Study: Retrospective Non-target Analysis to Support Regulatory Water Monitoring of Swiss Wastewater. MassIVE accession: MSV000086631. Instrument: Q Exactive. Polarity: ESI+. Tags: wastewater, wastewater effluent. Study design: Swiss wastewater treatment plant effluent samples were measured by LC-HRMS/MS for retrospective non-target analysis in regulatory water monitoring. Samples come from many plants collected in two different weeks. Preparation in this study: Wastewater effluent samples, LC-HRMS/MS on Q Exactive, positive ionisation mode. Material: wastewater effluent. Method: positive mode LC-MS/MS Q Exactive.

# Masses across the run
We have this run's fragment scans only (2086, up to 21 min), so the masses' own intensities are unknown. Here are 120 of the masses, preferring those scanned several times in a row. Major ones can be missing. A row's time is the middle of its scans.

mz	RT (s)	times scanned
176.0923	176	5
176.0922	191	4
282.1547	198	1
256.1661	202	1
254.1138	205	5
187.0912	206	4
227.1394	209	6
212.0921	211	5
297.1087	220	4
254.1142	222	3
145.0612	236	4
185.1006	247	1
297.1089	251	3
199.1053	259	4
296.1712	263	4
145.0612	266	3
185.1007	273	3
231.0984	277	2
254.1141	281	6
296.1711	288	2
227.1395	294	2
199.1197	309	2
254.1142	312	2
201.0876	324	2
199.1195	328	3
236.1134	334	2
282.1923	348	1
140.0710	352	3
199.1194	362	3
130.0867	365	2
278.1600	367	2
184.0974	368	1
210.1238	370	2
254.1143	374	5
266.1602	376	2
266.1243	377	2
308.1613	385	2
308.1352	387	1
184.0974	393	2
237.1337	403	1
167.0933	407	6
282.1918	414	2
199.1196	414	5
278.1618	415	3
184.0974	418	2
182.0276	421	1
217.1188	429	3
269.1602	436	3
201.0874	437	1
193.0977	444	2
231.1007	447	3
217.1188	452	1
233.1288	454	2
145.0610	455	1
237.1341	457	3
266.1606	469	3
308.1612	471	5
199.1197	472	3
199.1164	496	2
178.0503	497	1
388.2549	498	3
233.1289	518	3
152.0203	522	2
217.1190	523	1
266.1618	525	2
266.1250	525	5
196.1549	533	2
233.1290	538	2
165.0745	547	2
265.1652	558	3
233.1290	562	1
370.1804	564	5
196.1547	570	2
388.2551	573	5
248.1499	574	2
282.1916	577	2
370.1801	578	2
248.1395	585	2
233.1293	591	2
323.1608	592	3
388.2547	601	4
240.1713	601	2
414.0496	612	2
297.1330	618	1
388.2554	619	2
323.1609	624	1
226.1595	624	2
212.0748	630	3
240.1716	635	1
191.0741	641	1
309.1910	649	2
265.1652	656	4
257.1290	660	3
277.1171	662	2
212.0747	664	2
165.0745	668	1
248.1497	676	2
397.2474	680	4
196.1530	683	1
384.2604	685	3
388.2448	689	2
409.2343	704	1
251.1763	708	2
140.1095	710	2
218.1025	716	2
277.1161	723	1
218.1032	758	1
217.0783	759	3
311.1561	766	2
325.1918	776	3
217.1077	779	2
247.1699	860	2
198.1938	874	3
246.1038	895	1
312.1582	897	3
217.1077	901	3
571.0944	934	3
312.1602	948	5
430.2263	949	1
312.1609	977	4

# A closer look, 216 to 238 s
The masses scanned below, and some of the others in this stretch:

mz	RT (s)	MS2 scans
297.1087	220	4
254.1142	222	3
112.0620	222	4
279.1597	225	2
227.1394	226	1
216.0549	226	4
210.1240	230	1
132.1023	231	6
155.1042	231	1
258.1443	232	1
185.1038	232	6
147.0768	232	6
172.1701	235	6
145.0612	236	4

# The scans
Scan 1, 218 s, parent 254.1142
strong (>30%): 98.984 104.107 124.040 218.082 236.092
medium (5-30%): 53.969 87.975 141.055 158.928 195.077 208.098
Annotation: Fragments with one fitting formula: 141.055 C7H9O3+, 124.040 C6H6NO2+, 104.107 C5H14NO+. No confident formula. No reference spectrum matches.

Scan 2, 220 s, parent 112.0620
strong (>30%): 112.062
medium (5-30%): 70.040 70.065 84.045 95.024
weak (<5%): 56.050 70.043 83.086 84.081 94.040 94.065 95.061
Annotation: Composition C3H6N5+; not identified further.

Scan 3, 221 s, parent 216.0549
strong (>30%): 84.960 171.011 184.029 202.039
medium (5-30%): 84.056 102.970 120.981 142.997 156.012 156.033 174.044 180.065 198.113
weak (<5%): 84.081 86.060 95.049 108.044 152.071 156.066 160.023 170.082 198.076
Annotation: Probably not a sample metabolite as such: calcium adduct ion, CaC7H14NO4+. Estimated probability 0.68.

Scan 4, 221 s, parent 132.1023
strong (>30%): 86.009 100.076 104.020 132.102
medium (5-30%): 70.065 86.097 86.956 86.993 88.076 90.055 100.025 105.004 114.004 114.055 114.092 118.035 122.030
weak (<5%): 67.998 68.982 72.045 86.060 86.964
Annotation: Ion C6H14NO2+, likely [M+H]+ of C6H13NO2; structure open. Much of the strong signal is not assigned to this ion.

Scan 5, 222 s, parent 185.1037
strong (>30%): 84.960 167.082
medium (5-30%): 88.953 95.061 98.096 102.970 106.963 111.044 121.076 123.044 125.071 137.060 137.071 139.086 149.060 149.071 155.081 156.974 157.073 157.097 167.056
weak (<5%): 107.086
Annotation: Best ion formula, uncertain: C7H13N4O2+. This scan alone may not settle the call.

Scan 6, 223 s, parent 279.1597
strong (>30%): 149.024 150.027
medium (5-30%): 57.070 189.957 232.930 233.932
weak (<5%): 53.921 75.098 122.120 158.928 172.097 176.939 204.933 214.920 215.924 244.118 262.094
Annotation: [M+H]+ of C16H22O4; a weak lead is Dibutyl phthalate, CCCCOC(=O)c1ccccc1C(=O)OCCCC or something close to it. Estimated probability 0.61. Likely class: Benzene and substituted derivatives.
Candidates for C16H22O4 [M+H]+, with the chance of each: 16% Dibutyl phthalate, CCCCOC(=O)c1ccccc1C(=O)OCCCC; 5% Diisobutyl phthalate, CC(C)COC(=O)c1ccccc1C(=O)OCC(C)C; 4% Octyl hydrogen phthalate, CCCCCCCCOC(=O)c1ccccc1C(=O)O; 75% other
Fragment ions: 57.070: C4H9+; 149.024: C8H5O3+

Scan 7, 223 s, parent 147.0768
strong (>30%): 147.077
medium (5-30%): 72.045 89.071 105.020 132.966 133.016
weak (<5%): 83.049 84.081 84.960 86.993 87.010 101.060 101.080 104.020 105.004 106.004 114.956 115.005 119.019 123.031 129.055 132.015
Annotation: Ion C5H11N2O3+, likely [M+H]+ of C5H10N2O3; structure open.

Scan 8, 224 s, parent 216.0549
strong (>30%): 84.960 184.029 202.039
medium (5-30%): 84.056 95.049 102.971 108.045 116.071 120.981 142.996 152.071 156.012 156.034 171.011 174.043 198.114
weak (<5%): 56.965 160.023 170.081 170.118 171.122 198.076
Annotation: Probably not a sample metabolite as such: calcium adduct ion, CaC7H14NO4+. Estimated probability 0.68.

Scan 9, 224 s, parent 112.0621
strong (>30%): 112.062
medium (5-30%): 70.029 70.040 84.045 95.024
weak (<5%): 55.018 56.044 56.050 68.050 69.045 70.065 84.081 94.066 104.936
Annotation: Composition C3H6N5+; not identified further.

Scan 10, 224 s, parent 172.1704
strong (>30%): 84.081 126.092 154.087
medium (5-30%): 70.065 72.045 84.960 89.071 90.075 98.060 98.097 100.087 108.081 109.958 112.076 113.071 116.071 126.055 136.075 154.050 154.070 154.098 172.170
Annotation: Best ion formula, uncertain: C10H22NO+.

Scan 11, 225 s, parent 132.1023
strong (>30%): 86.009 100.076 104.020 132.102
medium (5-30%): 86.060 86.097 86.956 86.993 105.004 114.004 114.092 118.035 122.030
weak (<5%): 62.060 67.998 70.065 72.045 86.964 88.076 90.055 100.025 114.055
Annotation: Ion C6H14NO2+, likely [M+H]+ of C6H13NO2; structure open. Much of the strong signal is not assigned to this ion.

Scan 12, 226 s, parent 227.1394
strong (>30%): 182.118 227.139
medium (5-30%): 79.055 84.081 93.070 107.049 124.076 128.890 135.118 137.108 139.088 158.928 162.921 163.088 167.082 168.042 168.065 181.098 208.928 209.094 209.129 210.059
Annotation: Best ion formula, uncertain: C11H19N2O3+. Estimated probability 0.73.
Fragment ions: 79.055: C6H7+; 84.081: C5H10N+; 93.070: C7H9+; 107.049: C7H7O+; 124.076: C7H10NO+; 135.118: C10H15+ loss of CH4N2O3; 137.108: C8H13N2+ loss of C3H6O3; 163.088: C9H11N2O+; 167.082: C8H11N2O2+ loss of C3H8O; 181.098: C9H13N2O2+ loss of C2H6O; 182.118: C10H16NO2+ loss of CH3NO; 209.129: C11H17N2O2+ loss of H2O; 227.139: C11H19N2O3+ (precursor)

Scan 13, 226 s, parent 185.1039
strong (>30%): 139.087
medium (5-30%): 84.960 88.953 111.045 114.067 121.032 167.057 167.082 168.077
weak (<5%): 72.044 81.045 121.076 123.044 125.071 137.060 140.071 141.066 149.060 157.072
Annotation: Composition C7H13N4O2+; not identified further.

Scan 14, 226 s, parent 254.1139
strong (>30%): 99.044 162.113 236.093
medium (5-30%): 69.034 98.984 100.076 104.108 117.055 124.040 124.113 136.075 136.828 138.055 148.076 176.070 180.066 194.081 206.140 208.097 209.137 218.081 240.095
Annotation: Fragments with one fitting formula: 162.113 C7H16NO3+, 138.055 C7H8NO2+, 124.113 C8H14N+, 124.040 C6H6NO2+, 117.055 C5H9O3+, 104.108 C5H14NO+, 100.076 C5H10NO+, 99.044 C5H7O2+, 69.034 C4H5O+. No confident formula. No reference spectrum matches.

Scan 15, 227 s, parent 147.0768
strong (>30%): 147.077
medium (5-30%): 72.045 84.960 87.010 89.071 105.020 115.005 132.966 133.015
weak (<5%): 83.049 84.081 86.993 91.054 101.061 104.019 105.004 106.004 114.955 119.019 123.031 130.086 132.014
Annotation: Ion C5H11N2O3+, likely [M+H]+ of C5H10N2O3; structure open.

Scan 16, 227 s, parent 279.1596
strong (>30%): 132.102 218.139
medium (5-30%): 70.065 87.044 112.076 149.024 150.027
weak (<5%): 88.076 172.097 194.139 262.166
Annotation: Fragments with one fitting formula: 132.102 C6H14NO2+, 112.076 C6H10NO+, 87.044 C4H7O2+, 70.065 C4H8N+. No confident formula. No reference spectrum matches.

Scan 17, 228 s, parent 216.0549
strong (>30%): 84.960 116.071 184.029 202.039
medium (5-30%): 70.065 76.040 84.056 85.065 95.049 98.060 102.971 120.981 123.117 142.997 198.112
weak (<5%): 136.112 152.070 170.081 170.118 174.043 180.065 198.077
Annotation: Probably not a sample metabolite as such: calcium adduct ion, CaC7H14NO4+. Estimated probability 0.59.

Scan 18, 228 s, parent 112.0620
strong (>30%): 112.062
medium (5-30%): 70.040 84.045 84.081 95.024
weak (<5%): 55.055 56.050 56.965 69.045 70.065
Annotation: Composition C3H6N5+; not identified further.

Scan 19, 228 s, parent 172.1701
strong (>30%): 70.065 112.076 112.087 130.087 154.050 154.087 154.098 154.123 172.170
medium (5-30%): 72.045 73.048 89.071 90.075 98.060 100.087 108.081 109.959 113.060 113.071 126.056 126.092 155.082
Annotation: Ion C10H22NO+, likely [M+H]+ of C10H21NO; structure open.

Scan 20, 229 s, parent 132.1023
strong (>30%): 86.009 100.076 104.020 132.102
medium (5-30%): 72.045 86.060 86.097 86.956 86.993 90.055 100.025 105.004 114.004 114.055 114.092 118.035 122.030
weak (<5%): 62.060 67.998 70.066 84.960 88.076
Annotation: Ion C6H14NO2+, likely [M+H]+ of C6H13NO2; structure open. Much of the strong signal is not assigned to this ion.

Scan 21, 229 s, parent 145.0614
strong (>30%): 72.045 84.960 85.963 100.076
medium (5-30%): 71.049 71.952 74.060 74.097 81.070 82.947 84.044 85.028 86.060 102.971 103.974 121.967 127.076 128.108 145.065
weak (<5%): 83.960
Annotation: Best ion formula, uncertain: C5H9N2O3+. This spectrum alone may not be enough to confirm it. Much of the strong signal is not assigned to this ion.

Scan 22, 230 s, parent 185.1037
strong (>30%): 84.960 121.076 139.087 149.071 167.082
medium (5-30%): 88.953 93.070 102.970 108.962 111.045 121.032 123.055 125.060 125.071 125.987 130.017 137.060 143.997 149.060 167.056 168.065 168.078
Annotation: Composition C7H13N4O2+; not identified further.

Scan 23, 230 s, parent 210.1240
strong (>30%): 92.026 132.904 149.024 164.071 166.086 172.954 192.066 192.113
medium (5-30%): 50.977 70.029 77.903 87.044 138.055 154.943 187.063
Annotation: Precursor loses H2O to 192.113. Fragments with one fitting formula: 87.044 C4H7O2+, 70.029 C3H4NO+. No confident formula. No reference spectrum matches.

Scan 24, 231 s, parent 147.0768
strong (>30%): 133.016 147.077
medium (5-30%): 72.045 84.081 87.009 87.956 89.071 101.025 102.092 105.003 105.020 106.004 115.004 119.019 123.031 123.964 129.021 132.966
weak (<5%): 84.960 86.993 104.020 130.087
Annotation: Composition C5H11N2O3+; not identified further. This scan alone may not settle the call.

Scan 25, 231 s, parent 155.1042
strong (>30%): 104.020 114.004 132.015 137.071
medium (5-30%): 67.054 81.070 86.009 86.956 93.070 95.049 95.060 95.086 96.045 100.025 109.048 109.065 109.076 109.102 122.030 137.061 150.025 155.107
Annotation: Fragments with one fitting formula: 109.076 C6H9N2+, 109.065 C7H9O+, 96.045 C5H6NO+, 95.060 C5H7N2+, 95.049 C6H7O+, 81.070 C6H9+. No confident formula. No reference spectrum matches.

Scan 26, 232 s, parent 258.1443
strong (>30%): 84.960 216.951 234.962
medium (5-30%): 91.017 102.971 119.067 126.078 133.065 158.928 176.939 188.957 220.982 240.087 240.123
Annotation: Reads as inorganic or metal-containing ion. Estimated probability 0.80.

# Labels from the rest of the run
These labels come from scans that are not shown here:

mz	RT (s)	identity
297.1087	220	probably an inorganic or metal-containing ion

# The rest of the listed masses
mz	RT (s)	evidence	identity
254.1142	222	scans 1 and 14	no label
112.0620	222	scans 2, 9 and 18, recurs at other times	probably C3H6N5+ (perhaps background, or a peak's tail)
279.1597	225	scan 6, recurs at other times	tentatively Dibutyl phthalate or an isomer, C16H22O4 [M+H]+, usually a lab contaminant (perhaps background, or a peak's tail)
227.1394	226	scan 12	tentatively C11H19N2O3+
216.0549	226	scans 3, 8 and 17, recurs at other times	probably a calcium adduct ion (perhaps background, or a peak's tail)
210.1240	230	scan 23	no label
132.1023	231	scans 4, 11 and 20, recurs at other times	probably C6H13NO2 [M+H]+ (the spectrum may be mixed) (perhaps background, or a peak's tail)
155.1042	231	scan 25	no label
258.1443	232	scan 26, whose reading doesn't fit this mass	no label
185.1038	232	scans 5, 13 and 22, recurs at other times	tentatively C7H13N4O2+ (perhaps background, or a peak's tail)
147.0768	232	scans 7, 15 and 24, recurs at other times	probably C5H10N2O3 [M+H]+ (perhaps background, or a peak's tail)
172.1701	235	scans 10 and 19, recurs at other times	probably C10H21NO [M+H]+ (perhaps background, or a peak's tail)
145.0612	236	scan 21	tentatively C5H9N2O3+ (the spectrum may be mixed)